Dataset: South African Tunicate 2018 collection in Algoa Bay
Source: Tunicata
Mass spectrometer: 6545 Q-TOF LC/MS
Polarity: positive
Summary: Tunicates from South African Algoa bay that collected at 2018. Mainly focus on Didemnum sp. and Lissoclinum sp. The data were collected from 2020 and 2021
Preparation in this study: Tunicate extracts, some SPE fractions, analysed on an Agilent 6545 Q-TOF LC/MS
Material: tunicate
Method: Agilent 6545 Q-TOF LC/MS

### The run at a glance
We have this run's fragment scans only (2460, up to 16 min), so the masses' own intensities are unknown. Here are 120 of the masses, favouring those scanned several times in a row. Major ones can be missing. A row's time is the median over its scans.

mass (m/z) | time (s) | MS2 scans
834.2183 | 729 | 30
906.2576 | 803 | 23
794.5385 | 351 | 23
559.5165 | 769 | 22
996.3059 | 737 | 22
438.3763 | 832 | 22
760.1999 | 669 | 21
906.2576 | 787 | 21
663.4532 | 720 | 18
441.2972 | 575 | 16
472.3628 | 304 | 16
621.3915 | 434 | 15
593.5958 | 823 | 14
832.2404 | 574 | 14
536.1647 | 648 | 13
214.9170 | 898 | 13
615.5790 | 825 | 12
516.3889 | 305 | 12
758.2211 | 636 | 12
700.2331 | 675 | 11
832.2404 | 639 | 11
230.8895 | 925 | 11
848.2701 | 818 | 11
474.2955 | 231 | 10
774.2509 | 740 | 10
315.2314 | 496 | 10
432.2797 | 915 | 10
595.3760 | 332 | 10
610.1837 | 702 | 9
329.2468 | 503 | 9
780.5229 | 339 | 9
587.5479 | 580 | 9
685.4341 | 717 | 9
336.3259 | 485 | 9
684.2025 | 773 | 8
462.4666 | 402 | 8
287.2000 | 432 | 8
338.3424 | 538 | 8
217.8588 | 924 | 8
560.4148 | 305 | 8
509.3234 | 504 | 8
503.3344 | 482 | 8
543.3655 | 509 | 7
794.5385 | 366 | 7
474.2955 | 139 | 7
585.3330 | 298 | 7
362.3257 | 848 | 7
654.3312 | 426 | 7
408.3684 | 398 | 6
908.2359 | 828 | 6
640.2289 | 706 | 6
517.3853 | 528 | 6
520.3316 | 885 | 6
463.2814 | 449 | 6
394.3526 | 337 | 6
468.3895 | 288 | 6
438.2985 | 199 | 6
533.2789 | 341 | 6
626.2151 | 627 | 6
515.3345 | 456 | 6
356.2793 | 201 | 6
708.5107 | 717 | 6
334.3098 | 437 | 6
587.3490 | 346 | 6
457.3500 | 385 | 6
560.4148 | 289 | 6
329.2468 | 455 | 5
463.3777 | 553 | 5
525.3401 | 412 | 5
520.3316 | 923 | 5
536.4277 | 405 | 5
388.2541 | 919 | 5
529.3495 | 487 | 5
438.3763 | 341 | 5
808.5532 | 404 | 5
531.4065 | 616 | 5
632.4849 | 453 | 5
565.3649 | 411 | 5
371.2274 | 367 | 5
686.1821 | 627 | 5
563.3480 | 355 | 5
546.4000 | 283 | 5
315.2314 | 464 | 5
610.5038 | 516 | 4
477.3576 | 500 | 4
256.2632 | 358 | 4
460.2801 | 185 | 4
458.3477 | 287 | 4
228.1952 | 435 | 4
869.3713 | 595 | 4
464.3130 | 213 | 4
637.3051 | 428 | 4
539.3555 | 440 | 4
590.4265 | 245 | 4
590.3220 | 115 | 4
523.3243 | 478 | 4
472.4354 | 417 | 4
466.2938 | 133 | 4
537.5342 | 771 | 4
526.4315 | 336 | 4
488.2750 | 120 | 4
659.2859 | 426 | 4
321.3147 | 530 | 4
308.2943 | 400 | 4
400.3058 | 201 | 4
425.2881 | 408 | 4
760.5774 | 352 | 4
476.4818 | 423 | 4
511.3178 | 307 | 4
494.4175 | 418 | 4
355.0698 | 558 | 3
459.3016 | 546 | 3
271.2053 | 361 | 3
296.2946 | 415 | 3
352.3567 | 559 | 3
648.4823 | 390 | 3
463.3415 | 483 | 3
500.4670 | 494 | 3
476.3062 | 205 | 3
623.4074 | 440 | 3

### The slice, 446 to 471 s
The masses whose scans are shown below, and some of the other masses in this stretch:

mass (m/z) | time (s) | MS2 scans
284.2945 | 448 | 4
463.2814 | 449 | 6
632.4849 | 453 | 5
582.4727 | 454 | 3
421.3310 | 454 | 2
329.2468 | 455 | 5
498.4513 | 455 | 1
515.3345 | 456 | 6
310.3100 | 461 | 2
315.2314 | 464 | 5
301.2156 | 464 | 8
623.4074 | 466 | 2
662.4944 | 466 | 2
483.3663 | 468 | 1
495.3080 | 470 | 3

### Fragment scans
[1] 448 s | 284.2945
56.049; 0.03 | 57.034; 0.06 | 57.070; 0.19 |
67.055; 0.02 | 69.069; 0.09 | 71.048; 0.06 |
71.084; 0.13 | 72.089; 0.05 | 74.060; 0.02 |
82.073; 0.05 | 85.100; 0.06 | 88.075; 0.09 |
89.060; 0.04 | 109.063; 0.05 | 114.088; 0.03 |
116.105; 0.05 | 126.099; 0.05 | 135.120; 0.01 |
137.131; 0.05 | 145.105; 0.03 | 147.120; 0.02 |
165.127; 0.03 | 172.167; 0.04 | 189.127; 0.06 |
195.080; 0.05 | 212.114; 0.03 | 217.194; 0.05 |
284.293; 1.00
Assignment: Ion formula C18H38NO+; adduct and structure open.

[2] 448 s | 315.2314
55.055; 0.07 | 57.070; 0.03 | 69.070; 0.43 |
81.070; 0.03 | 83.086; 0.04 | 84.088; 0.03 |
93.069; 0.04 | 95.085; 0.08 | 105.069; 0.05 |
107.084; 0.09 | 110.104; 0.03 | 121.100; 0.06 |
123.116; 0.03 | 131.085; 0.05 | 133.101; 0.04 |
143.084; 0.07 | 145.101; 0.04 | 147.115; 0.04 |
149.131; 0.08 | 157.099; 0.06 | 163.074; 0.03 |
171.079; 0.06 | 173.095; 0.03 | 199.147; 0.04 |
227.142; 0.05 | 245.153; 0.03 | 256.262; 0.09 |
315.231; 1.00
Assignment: Ion formula C21H31O2+; adduct and structure open. (p = 1.00)

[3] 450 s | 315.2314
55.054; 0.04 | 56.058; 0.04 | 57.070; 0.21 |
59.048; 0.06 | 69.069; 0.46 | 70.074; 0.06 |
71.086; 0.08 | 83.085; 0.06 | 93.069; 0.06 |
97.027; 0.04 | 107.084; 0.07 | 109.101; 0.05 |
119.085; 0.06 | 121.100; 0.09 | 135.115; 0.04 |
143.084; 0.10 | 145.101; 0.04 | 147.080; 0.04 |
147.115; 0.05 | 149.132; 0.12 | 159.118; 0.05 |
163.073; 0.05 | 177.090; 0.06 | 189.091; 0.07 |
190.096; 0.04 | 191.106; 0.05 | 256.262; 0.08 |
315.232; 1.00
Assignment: Peaks explained: 149.132 C11H17+, 121.100 C9H13+, 69.069 C5H9+, 57.070 C4H9+. Ion formula C21H31O2+; adduct and structure open. (p = 0.91)

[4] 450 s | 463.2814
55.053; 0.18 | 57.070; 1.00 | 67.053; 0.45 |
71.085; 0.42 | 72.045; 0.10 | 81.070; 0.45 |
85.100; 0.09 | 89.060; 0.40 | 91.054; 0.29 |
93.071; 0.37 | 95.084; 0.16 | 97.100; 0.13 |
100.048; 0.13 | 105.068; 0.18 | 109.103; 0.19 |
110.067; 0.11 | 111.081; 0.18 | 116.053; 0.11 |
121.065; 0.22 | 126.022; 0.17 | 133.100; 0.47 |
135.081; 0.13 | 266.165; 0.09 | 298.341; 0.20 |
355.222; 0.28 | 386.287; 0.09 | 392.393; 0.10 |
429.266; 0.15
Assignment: [M+Na]+ of C28H40O4; best candidate, uncertain: Jiangxienone, CC(C)C(C)C=CC(C)C1CCC2C(=CC(=O)OC3(C)CCC=CC3=O)C(=O)CCC21C. A better scan would help confirm this. (p = 0.58).
Possible structures for C28H40O4 [M+Na]+ (probability): 0.58 Jiangxienone, CC(C)C(C)C=CC(C)C1CCC2C(=CC(=O)OC3(C)CCC=CC3=O)C(=O)CCC21C | 0.42 none of these

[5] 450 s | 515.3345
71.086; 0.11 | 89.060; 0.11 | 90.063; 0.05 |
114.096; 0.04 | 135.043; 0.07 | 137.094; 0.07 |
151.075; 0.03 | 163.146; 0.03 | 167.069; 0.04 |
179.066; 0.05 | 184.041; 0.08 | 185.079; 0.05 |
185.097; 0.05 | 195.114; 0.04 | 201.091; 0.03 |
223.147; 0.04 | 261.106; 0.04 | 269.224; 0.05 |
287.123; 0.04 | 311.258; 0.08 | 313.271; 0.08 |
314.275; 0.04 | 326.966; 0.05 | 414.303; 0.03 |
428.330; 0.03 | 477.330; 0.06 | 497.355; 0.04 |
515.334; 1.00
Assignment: Peaks explained: 311.258 C19H35O3+, 137.094 C7H14NaO+, 135.043 C8H7O2+, 71.086 C5H11+. Tentative composition C29H48NaO6+. (p = 0.58)

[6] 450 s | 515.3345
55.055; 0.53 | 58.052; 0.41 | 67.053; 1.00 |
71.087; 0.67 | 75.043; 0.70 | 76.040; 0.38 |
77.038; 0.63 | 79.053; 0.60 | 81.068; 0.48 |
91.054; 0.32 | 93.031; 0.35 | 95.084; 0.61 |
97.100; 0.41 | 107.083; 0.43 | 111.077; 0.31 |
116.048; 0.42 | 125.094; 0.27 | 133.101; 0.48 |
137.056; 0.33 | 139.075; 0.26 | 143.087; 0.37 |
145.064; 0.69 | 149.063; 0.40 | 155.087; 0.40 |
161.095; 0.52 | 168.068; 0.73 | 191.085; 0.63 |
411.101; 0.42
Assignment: Fragments with one fitting formula: 133.101 C10H13+, 97.100 C7H13+, 77.038 C6H5+, 75.043 C3H7O2+, 55.055 C4H7+. No formula scored well. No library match.

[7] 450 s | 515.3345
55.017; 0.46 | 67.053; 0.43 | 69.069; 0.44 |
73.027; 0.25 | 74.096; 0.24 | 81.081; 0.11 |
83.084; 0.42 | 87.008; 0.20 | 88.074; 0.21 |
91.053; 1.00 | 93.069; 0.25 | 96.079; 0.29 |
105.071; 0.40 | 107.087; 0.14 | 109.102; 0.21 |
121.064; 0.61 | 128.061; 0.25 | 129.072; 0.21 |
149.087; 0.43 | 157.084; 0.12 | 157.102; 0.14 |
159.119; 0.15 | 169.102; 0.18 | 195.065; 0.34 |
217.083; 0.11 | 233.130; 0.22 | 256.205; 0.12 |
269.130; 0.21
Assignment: Assigned ions: 121.064 C8H9O+, 55.017 C3H3O+. Tentative composition C29H48NaO6+.

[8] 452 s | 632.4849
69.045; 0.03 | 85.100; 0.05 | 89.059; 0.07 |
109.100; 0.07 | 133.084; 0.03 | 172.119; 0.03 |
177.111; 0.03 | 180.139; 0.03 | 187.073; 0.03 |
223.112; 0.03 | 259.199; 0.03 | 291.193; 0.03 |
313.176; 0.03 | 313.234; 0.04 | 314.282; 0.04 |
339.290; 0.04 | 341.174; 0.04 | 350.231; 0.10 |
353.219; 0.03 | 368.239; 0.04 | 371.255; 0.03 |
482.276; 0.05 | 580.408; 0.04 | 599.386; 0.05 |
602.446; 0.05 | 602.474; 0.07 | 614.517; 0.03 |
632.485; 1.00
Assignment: Mass differences fit CH2O to 602.474. Fragments with one fitting formula: 172.119 C6H14N5O+, 89.059 C4H9O2+, 85.100 C6H13+, 69.045 C3H5N2+. No formula scored well. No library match.

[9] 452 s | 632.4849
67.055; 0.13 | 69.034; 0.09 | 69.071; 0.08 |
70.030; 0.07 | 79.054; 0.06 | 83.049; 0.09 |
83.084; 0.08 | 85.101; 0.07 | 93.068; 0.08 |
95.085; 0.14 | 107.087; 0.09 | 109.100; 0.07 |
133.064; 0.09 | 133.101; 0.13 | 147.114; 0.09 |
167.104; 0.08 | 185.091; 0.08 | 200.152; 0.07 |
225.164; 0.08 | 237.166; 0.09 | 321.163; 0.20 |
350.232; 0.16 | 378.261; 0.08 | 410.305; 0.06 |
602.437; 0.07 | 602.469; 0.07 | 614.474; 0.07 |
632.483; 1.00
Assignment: Mass differences fit H2O to 614.474. Fragments with one fitting formula: 133.101 C10H13+, 95.085 C7H11+, 83.049 C5H7O+, 69.071 C5H9+, 69.034 C4H5O+. No formula scored well. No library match.

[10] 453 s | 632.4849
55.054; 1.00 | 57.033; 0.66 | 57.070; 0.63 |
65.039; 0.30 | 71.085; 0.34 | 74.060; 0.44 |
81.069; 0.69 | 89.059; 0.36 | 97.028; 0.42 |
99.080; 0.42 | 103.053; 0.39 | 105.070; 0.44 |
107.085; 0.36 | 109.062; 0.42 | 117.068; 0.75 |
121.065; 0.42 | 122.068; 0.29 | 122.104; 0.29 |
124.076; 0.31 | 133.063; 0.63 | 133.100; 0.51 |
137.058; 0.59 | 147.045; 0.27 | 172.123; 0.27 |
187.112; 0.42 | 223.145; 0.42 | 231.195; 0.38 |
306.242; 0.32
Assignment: Fragments with one fitting formula: 105.070 C8H9+, 81.069 C6H9+, 57.070 C4H9+, 57.033 C3H5O+, 55.054 C4H7+. No formula scored well. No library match.

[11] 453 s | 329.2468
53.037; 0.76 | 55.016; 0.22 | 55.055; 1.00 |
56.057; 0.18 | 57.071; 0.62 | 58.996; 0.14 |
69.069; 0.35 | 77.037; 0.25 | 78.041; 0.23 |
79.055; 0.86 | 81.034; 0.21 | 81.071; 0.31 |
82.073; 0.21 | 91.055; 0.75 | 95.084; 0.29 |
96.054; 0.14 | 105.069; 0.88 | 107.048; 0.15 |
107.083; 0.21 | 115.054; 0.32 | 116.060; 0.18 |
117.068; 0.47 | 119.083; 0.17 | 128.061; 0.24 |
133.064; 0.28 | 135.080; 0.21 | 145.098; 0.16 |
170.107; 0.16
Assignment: Tentative composition C22H33O2+. (p = 0.90)

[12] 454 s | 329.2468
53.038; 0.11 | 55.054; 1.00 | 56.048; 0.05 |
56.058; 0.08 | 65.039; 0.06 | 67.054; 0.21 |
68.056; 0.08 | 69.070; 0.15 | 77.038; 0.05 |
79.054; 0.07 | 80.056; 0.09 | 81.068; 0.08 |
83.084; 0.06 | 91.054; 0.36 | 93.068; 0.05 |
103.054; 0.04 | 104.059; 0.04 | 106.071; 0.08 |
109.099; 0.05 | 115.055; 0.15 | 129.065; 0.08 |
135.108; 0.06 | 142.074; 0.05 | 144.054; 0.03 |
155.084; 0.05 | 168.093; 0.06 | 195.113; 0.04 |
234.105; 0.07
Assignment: Peaks explained: 115.055 C9H7+, 91.054 C7H7+, 69.070 C5H9+, 67.054 C5H7+, 55.054 C4H7+, 53.038 C4H5+. Tentative composition C22H33O2+. (p = 0.81)

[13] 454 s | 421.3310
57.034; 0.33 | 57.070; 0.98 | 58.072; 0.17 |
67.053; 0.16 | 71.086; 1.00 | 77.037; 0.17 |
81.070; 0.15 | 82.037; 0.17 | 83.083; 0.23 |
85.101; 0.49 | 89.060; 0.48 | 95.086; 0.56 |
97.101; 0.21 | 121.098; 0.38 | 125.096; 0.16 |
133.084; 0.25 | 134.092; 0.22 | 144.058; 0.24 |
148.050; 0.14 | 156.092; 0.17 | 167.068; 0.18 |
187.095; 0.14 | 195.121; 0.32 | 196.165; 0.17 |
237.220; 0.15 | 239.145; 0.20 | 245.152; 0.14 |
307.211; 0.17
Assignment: Fragments: 71.086 C5H11+, 57.070 C4H9+. Ion formula C26H45O4+; adduct and structure open. (p = 0.92).
Possible structures for C26H44O4 [M+H]+ (probability): 0.18 CCCCCCCCCCCCCCCCCCCC1=C(O)C(=O)C(C)=C(O)C1=O | 0.08 CCCCCCCCCCCCCCCCCCCC1=C(O)C(=O)C=C(OC)C1=O | 0.74 none of these

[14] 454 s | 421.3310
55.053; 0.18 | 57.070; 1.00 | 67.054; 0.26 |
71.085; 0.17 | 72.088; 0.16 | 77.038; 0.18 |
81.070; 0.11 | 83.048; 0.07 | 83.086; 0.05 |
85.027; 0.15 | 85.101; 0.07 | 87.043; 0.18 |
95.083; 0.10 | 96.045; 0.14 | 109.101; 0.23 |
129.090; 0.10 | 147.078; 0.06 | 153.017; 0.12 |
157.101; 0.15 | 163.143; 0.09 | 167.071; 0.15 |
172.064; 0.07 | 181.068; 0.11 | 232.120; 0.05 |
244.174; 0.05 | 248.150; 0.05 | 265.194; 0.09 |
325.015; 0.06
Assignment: Ion formula C26H45O4+; adduct and structure open. (p = 0.92)

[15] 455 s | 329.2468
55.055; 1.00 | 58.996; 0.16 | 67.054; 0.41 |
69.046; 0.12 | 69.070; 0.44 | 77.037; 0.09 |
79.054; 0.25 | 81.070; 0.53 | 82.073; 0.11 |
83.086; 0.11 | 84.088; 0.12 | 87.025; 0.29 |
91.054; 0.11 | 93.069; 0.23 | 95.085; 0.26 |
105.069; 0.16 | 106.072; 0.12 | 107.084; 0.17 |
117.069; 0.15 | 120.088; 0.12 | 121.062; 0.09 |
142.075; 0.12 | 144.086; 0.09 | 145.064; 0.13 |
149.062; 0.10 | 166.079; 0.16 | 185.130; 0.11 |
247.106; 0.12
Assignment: Ion formula C22H33O2+; adduct and structure open. (p = 0.95)

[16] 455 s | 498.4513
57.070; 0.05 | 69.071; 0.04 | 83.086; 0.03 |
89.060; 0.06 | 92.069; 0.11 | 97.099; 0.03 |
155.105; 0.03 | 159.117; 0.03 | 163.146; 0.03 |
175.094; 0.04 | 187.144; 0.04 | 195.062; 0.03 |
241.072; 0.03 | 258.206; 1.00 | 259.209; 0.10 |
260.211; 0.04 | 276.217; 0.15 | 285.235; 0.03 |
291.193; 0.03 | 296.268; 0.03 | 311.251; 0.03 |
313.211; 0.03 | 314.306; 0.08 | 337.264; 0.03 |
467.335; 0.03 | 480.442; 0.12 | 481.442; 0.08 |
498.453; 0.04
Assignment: Ion formula C30H60NO4+; adduct and structure open. (p = 0.95)

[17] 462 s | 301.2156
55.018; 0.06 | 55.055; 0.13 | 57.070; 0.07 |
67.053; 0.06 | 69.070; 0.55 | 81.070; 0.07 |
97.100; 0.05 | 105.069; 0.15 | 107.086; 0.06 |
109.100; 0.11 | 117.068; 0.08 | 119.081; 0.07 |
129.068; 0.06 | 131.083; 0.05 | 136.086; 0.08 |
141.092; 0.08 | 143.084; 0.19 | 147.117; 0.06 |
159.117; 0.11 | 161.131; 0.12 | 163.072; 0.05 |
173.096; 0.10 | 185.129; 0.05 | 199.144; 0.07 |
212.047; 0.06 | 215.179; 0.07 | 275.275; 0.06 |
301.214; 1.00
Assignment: Ion formula C20H29O2+; adduct and structure open. (p = 0.91)

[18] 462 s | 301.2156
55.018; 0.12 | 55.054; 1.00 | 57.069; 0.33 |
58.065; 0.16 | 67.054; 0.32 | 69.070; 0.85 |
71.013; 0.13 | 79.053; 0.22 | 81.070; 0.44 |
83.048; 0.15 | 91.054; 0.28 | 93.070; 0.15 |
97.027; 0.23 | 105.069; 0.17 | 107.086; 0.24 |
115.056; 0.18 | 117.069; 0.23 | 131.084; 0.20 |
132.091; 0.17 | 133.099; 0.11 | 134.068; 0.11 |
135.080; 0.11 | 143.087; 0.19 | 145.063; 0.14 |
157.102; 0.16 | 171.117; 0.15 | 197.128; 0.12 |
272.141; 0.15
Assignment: Fragments: 69.070 C5H9+, 55.054 C4H7+. Ion formula C20H29O2+; adduct and structure open. (p = 1.00)

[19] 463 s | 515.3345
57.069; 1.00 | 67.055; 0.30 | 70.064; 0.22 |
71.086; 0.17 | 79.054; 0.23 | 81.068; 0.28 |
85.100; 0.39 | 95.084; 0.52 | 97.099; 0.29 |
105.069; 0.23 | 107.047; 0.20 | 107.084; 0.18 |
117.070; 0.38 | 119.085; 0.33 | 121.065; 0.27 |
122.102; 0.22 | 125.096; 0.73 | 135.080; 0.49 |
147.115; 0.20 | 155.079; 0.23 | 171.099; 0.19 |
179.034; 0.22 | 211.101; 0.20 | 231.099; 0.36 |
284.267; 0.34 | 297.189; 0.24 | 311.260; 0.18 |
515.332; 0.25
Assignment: Fragments with one fitting formula: 121.065 C8H9O+, 119.085 C9H11+, 117.070 C9H9+, 79.054 C6H7+, 57.069 C4H9+. No formula scored well. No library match.

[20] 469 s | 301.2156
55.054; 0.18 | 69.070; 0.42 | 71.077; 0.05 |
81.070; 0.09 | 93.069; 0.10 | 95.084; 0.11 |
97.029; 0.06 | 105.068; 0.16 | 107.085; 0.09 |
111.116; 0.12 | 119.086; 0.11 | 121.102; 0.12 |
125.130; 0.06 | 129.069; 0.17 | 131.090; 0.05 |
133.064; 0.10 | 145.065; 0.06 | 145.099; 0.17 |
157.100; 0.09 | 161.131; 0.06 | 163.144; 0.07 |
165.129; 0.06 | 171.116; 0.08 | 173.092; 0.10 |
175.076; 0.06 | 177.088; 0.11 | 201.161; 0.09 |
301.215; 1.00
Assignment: Ion formula C20H29O2+; adduct and structure open.

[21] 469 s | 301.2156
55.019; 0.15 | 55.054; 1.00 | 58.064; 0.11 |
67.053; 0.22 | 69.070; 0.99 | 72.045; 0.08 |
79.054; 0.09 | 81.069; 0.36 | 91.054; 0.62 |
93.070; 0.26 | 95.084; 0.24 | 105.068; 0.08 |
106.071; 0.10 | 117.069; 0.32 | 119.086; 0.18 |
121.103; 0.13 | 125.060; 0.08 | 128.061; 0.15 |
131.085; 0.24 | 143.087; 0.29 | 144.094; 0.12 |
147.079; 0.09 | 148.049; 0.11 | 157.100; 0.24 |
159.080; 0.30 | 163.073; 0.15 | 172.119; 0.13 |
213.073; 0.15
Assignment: Ion C20H29O2+, likely [M+H]+ of C20H28O2; structure open. (p = 0.80)

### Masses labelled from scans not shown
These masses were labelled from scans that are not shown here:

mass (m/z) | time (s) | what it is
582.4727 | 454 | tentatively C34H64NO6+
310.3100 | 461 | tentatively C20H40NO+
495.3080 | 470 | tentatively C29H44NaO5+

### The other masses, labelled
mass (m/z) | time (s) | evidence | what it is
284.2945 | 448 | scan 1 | probably C18H38NO+
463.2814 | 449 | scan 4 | tentatively Jiangxienone, C28H40O4 [M+Na]+
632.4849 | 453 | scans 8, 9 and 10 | unassigned
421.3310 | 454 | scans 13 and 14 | C26H45O4+
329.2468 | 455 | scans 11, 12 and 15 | tentatively C22H33O2+
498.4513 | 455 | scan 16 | C30H60NO4+
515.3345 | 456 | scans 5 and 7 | tentatively C29H48NaO6+
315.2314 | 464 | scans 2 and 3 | C21H31O2+
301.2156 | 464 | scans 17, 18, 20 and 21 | probably C20H28O2 [M+H]+
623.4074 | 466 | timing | probably [2M+Na]+ of the molecule that gives 301.2156 (C20H28O2)
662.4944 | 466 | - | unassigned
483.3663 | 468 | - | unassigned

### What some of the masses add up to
- At 464 s, 2 masses probably come from one molecule, C20H28O2: 301.2156 [M+H]+ and 623.4074 [2M+Na]+.